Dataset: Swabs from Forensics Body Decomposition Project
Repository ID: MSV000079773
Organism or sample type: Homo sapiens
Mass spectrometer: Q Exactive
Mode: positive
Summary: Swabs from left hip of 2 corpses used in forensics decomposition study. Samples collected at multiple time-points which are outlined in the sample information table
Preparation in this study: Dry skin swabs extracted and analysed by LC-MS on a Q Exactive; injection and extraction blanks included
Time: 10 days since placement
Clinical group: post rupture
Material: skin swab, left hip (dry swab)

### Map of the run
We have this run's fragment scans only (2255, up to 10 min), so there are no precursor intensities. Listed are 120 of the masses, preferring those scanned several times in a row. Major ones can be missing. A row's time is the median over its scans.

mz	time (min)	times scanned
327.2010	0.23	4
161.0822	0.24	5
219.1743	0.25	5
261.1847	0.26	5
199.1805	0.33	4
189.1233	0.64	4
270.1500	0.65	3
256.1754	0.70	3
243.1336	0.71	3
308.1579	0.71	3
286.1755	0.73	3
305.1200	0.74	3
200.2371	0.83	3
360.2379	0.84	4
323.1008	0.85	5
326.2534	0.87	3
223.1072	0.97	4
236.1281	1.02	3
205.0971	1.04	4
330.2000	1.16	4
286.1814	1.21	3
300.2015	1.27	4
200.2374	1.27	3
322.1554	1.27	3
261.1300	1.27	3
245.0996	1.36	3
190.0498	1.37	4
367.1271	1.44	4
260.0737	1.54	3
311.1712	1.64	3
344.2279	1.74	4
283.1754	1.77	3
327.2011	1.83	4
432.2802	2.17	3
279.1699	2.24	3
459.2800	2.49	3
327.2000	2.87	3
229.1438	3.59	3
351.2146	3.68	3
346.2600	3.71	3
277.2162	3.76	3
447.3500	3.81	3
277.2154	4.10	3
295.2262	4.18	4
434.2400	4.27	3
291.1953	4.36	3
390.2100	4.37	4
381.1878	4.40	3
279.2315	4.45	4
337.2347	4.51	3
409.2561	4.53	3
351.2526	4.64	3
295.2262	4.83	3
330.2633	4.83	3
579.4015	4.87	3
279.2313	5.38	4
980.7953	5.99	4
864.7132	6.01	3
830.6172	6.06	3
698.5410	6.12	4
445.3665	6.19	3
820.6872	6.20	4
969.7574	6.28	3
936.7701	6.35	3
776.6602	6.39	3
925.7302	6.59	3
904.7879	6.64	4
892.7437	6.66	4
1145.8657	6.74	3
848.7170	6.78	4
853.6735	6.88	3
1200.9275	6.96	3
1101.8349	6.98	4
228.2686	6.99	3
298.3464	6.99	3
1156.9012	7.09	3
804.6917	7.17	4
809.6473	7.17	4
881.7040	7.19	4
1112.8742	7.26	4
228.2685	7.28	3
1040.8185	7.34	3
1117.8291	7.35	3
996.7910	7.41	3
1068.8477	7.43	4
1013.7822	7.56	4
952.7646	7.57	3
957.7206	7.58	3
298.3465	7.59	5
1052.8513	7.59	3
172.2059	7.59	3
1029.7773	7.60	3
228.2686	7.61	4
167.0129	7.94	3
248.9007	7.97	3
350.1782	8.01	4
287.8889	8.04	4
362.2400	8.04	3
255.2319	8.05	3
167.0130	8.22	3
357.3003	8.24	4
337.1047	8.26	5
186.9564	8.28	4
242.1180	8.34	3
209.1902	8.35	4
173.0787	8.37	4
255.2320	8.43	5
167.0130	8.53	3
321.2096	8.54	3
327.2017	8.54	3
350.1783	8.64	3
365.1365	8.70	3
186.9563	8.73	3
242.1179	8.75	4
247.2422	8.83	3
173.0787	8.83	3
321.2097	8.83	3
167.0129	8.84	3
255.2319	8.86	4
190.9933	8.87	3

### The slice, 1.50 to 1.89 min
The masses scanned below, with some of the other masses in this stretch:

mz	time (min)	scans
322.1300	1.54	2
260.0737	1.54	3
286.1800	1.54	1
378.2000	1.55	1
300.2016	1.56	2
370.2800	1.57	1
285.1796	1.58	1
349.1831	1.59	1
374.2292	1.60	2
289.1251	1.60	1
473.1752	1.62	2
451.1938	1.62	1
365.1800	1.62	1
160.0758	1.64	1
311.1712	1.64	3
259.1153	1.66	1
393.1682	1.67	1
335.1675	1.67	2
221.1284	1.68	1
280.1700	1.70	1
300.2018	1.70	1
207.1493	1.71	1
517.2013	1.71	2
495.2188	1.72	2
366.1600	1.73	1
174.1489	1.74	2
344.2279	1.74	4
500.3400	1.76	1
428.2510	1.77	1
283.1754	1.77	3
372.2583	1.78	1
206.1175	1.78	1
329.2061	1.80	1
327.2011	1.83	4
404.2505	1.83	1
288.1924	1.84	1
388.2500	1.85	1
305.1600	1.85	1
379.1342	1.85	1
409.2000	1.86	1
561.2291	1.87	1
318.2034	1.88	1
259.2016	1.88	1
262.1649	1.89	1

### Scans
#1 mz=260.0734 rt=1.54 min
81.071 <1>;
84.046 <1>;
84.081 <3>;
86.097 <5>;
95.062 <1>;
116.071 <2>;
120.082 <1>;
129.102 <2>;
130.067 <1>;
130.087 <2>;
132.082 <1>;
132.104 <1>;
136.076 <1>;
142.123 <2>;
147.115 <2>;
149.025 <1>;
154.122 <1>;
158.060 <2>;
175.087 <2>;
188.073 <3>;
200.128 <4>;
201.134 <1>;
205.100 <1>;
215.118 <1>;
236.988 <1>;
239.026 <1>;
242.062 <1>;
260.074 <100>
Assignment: Fragments with one fitting formula: 130.087 C6H12NO2+, 116.071 C5H10NO2+. No confident formula. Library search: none.

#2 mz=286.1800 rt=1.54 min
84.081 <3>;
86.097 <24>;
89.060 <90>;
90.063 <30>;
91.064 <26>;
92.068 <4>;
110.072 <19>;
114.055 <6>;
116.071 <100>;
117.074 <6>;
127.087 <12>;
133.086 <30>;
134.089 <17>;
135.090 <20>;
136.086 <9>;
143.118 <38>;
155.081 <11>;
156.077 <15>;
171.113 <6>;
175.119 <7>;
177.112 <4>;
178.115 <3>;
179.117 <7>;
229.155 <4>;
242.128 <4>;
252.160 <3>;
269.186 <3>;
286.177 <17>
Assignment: Fragments with one fitting formula: 116.071 C5H10NO2+, 114.055 C5H8NO2+, 89.060 C4H9O2+, 86.097 C5H12N+. Possible markers: 89.060 (polyethylene glycol unit), 86.097 (leucine or isoleucine immonium). No confident formula. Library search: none.

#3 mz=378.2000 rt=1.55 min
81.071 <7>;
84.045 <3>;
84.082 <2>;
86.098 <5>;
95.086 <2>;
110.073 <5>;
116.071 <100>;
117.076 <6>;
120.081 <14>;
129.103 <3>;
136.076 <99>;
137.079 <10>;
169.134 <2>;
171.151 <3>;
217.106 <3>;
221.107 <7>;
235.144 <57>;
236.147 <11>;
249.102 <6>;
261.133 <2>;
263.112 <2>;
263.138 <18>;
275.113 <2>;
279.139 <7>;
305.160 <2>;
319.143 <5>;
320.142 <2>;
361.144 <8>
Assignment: [M+H]+ of C19H27N3O5; probably Tyr-Val-Pro, CC(C)C(NC(=O)C(N)Cc1ccc(O)cc1)C(=O)N1CCCC1C(=O)O or a near isomer.
Peak formulas, by exact mass:
- 81.071 C6H9+
- 116.071 C5H10NO2+
- 120.081 C8H10N+
- 136.076 C8H10NO+
- 235.144 C13H19N2O2+
- 249.102 C16H13N2O+
- 263.138 C14H19N2O3+

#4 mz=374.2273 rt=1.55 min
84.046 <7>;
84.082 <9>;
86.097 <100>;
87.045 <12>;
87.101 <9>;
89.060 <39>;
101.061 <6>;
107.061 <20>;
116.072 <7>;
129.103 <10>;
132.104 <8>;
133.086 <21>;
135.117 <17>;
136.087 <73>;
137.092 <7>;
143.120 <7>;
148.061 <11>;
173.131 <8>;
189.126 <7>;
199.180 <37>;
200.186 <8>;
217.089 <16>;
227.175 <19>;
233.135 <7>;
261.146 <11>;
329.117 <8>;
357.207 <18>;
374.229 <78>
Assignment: Fragments with one fitting formula: 136.087 C7H10N3+, 135.117 C10H15+, 129.103 C6H13N2O+, 107.061 C6H7N2+, 101.061 C5H9O2+, 89.060 C4H9O2+, 87.045 C4H7O2+, 86.097 C5H12N+. Possible markers: 89.060 (polyethylene glycol unit), 86.097 (leucine or isoleucine immonium). Ranked ion formulas (unconfirmed): C17H32N3O6+, score 0.21. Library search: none.

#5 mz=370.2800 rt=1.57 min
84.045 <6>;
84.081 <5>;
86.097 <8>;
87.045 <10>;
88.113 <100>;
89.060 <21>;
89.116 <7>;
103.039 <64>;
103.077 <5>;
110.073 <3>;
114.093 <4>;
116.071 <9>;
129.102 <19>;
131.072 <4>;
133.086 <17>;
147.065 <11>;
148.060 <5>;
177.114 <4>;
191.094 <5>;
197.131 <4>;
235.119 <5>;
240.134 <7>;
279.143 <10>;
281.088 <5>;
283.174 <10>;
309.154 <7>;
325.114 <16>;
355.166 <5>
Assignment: Fragments with one fitting formula: 116.071 C5H10NO2+, 103.039 C4H7O3+, 89.060 C4H9O2+, 88.113 C5H14N+, 87.045 C4H7O2+, 86.097 C5H12N+, 84.045 C4H6NO+. Possible markers: 89.060 (polyethylene glycol unit). No confident formula. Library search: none.

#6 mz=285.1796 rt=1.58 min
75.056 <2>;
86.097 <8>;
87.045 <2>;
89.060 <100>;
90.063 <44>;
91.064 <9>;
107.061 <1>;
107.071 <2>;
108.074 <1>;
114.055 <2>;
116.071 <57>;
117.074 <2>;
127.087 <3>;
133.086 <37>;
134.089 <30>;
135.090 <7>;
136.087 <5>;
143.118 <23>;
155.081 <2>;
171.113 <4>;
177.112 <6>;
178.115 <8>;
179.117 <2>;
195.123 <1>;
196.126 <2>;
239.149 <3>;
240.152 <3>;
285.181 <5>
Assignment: Fragments with one fitting formula: 116.071 C5H10NO2+, 89.060 C4H9O2+, 86.097 C5H12N+. Possible markers: 89.060 (polyethylene glycol unit). No confident formula. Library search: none.

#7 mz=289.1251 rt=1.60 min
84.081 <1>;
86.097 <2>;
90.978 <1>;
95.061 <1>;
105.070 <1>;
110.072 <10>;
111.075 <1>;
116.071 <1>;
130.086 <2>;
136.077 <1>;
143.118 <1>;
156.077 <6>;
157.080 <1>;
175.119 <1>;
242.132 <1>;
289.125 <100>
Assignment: Fragments with one fitting formula: 156.077 C6H10N3O2+, 105.070 C8H9+, 86.097 C5H12N+, 84.081 C5H10N+. Possible markers: 86.097 (leucine or isoleucine immonium). No confident formula. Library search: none.

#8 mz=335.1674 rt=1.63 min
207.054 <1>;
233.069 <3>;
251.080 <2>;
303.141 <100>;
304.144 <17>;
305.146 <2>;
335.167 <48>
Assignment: Precursor loses CH4O to 303.141. Ranked ion formulas (unconfirmed): C19H27O3S+, score 0.12. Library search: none.

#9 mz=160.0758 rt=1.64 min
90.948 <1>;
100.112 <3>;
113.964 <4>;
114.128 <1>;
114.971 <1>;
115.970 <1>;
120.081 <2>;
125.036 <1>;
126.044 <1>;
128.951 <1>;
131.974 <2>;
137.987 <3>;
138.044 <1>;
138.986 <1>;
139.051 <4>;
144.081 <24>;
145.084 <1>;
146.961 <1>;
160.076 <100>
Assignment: Ion formula probably C10H10NO+. This spectrum alone may not be enough to confirm it.

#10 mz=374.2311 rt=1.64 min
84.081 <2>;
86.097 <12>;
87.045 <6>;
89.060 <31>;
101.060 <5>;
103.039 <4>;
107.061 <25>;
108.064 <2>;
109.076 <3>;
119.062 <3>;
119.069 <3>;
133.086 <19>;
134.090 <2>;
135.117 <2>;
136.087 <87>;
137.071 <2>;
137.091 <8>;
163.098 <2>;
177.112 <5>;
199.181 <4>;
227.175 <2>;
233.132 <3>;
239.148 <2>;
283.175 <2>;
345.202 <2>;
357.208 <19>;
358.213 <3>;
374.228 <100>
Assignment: Fragments with one fitting formula: 136.087 C7H10N3+, 107.061 C6H7N2+, 101.060 C5H9O2+, 89.060 C4H9O2+, 87.045 C4H7O2+, 86.097 C5H12N+. Possible markers: 89.060 (polyethylene glycol unit). No confident formula. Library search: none.

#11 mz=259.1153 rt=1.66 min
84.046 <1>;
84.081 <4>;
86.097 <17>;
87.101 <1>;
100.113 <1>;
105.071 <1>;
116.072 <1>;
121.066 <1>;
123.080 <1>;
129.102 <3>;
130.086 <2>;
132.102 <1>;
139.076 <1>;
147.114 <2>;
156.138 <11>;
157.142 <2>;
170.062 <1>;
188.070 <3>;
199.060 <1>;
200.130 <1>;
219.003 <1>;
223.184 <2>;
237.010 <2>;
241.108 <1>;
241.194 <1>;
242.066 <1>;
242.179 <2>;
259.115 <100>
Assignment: Fragments with one fitting formula: 121.066 C8H9O+, 86.097 C5H12N+, 84.081 C5H10N+. Possible markers: 86.097 (leucine or isoleucine immonium), 84.081 (lysine or pipecolate immonium). No confident formula. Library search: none.

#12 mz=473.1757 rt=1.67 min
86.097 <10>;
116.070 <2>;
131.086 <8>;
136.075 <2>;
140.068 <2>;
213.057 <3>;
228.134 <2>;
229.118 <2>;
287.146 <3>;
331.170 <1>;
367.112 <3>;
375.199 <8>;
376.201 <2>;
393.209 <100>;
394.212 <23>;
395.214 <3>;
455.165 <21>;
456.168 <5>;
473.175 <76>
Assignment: Precursor loses H2O to 455.165, HPO3 to 393.209. Fragments with one fitting formula: 131.086 C10H11+, 86.097 C5H12N+. No confident formula. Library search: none.

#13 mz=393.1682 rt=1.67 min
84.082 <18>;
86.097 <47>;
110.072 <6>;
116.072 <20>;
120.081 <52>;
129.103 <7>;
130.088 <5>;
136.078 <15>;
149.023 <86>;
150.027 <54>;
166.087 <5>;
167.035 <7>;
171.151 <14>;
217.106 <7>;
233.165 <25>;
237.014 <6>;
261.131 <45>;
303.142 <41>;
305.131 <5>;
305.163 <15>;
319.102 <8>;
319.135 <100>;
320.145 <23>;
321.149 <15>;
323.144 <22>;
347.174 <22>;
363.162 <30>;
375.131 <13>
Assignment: Fragments with one fitting formula: 166.087 C9H12NO2+, 129.103 C6H13N2O+, 120.081 C8H10N+, 116.072 C5H10NO2+, 86.097 C5H12N+, 84.082 C5H10N+. Possible markers: 120.081 (phenylalanine immonium), 86.097 (leucine or isoleucine immonium), 84.082 (lysine or pipecolate immonium). No confident formula. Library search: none.

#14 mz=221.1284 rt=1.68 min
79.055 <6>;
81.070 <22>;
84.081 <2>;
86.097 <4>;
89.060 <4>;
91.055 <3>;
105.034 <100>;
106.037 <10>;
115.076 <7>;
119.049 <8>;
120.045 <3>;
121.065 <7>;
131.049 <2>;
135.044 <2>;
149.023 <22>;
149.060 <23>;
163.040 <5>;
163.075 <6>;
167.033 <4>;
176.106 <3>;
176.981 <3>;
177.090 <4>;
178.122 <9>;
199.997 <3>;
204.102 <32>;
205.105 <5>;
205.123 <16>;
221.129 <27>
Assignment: C12H17N2O2+; most likely C12H16N2O2 as [M+H]+. No structure assigned.
Peak formulas, by exact mass:
- 79.055 C6H7+
- 81.070 C6H9+
- 86.097 C5H12N+
- 105.034 C7H5O+
- 115.076 C6H11O2+
- 119.049 C8H7O+
- 121.065 C8H9O+
- 149.060 C9H9O2+ (loss of C3H8N2)
- 163.075 C10H11O2+ (loss of C2H6N2)
- 178.122 C11H16NO+ (loss of HNCO)
- 204.102 C12H14NO2+ (loss of NH3)
- 221.129 C12H17N2O2+ precursor

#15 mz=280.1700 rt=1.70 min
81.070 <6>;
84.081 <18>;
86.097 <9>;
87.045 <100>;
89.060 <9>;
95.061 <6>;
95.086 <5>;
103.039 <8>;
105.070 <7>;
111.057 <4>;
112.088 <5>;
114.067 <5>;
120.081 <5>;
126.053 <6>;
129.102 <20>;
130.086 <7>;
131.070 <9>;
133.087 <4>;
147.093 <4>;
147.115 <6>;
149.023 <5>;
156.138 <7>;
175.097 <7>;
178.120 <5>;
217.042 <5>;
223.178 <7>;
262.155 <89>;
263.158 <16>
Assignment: Fragments with one fitting formula: 105.070 C8H9+, 103.039 C4H7O3+, 89.060 C4H9O2+, 87.045 C4H7O2+, 86.097 C5H12N+, 84.081 C5H10N+, 81.070 C6H9+. Possible markers: 84.081 (lysine or pipecolate immonium). No confident formula. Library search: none.

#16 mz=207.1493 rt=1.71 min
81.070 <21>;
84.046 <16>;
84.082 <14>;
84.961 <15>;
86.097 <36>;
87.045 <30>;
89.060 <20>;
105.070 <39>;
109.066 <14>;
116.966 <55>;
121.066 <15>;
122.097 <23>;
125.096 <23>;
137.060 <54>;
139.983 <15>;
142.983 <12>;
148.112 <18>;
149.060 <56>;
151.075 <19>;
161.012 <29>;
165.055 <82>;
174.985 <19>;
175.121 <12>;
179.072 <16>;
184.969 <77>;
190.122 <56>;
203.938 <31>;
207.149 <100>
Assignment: Ion formula probably C12H19N2O+. A better scan would help confirm this. Much of the strong signal is not assigned to this ion.

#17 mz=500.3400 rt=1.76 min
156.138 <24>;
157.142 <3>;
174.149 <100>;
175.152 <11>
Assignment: Ion formula probably C27H50NO5S+.
Peak formulas, by exact mass:
- 156.138 C9H18NO+
- 174.149 C9H20NO2+

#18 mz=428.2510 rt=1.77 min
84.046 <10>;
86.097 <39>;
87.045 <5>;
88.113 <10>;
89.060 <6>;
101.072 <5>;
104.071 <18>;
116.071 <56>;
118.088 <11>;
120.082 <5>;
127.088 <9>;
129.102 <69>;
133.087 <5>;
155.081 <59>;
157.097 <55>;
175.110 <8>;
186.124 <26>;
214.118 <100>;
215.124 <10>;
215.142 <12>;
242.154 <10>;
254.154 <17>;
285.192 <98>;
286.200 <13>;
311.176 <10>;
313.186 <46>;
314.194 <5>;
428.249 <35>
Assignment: Ion formula probably C19H34N5O6+.
Peak formulas, by exact mass:
- 84.046 C4H6NO+
- 86.097 C5H12N+
- 87.045 C4H7O2+
- 89.060 C4H9O2+
- 101.072 C4H9N2O+
- 104.071 C4H10NO2+
- 116.071 C5H10NO2+
- 120.082 C8H10N+
- 129.102 C6H13N2O+
- 155.081 C7H11N2O2+
- 157.097 C7H13N2O2+
- 186.124 C8H16N3O2+
- 214.118 C9H16N3O3+
- 215.142 C13H17N3+•
- 242.154 C16H20NO+
- 254.154 C17H20NO+
- 285.192 C13H25N4O3+
- 313.186 C14H25N4O4+
- 428.249 C19H34N5O6+ precursor
Candidates for C19H33N5O6 [M+H]+, with the chance of each:
- CC(C)C(NC(=O)CN)C(=O)NCC(=O)NC(C(=O)N1CCCC1C(=O)O)C(C)C 22%
- other 78%

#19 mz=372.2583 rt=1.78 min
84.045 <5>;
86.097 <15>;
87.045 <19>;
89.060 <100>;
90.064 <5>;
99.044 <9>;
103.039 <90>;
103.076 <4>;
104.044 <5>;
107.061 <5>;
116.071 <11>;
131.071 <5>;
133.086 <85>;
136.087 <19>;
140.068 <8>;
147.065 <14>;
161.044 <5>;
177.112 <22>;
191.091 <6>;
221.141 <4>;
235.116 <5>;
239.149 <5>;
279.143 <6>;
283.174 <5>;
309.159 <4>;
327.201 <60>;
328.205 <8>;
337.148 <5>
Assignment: C16H38NO8+; most likely C16H34O8 as [M+NH4]+. No structure assigned.
Peak formulas, by exact mass:
- 87.045 C4H7O2+
- 89.060 C4H9O2+
- 99.044 C5H7O2+
- 103.039 C4H7O3+
- 103.076 C5H11O2+
- 131.071 C6H11O3+
- 147.065 C6H11O4+
- 161.044 C6H9O5+
- 177.112 C8H17O4+
- 191.091 C8H15O5+
- 239.149 C10H23O6+
- 283.174 C12H27O7+ (loss of C4H11NO)
- 327.201 C14H31O8+ (loss of C2H7N)
Candidates for C16H34O8 [M+NH4]+, with the chance of each:
- CCOCCOCCOCCOCCOCCOCCOCCO 13%
- other 87%

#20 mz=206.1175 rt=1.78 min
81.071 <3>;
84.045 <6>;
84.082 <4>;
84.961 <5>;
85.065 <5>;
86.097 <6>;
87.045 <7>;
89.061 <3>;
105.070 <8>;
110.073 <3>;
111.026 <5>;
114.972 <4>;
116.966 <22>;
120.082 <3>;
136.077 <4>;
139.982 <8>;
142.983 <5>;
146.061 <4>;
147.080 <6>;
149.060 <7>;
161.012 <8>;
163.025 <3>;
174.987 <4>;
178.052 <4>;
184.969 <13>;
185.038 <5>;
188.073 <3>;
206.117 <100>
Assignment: Ion formula probably C12H16NO2+.

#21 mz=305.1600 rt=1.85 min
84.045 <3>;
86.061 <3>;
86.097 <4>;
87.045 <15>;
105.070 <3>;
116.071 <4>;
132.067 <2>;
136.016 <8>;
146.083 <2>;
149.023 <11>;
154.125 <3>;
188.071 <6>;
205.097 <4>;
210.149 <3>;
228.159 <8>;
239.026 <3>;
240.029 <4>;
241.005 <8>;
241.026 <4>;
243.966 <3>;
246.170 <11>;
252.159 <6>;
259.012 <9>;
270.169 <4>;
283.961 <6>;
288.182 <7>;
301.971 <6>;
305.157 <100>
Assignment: Fragments with one fitting formula: 116.071 C5H10NO2+, 105.070 C8H9+, 87.045 C4H7O2+, 86.097 C5H12N+, 86.061 C4H8NO+, 84.045 C4H6NO+. Possible markers: 86.097 (leucine or isoleucine immonium), 84.045 (glutamate or glutamine fragment). No confident formula. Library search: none.

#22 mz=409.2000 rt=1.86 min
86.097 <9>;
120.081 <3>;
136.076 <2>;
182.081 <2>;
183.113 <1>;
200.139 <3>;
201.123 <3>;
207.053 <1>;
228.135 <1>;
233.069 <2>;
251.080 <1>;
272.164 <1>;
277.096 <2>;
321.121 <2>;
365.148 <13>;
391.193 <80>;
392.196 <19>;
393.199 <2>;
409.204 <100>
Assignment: Fragments with one fitting formula: 86.097 C5H12N+. No confident formula. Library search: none.

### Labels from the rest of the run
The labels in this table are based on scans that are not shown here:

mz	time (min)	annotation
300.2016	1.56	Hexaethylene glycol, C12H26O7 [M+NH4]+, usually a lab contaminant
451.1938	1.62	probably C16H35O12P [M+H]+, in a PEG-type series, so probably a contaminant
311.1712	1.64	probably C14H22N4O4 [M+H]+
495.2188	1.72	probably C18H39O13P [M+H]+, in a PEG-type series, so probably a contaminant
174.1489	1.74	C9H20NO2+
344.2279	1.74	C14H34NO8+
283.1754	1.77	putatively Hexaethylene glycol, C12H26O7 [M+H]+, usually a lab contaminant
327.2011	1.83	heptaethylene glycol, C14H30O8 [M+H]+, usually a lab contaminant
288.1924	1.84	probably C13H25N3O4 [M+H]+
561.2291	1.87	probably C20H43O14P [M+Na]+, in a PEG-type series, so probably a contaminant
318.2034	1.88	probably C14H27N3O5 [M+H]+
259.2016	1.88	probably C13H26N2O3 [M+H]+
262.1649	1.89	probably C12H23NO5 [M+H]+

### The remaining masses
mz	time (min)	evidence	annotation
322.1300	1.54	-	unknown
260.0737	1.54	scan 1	unknown
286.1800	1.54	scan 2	unknown
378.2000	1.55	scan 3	likely Tyr-Val-Pro or an isomer, C19H27N3O5 [M+H]+
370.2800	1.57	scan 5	unknown
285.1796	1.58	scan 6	unknown
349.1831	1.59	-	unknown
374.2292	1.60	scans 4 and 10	unknown
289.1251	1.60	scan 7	unknown
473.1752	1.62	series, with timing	probably [M+Na]+ of the molecule that gives 451.1938 (C16H35O12P), in a PEG-type series, so probably a contaminant
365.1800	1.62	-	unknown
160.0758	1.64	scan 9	tentatively C10H10NO+
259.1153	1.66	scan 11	unknown
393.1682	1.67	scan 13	unknown
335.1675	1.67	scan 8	unknown
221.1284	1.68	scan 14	probably C12H16N2O2 [M+H]+
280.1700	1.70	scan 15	unknown
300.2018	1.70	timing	probably [M+NH4]+ of the molecule that gives 283.1754 (putatively Hexaethylene glycol), usually a lab contaminant
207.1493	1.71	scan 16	tentatively C12H19N2O+ (the spectrum may be mixed)
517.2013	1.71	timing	probably [M+Na]+ of the molecule that gives 495.2188 (C18H39O13P), in a PEG-type series, so probably a contaminant
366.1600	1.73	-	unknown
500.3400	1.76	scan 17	tentatively C27H50NO5S+
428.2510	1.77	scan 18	tentatively C19H34N5O6+
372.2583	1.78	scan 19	probably C16H34O8 [M+NH4]+
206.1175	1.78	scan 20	tentatively C12H16NO2+
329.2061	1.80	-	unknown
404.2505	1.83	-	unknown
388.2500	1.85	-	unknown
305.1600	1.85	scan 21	unknown
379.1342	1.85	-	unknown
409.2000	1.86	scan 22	unknown

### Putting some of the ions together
- At 1.62 min, 2 masses probably come from one molecule, C16H35O12P, in a PEG-type series, so probably a contaminant: 451.1938 [M+H]+ and 473.1752 [M+Na]+.
- At 1.72 min, 2 masses probably come from one molecule, C18H39O13P, in a PEG-type series, so probably a contaminant: 495.2188 [M+H]+ and 517.2013 [M+Na]+.
- At 1.77 min, 2 masses probably come from one molecule, putatively Hexaethylene glycol (C12H26O7), usually a lab contaminant: 283.1754 [M+H]+ and 300.2018 [M+NH4]+.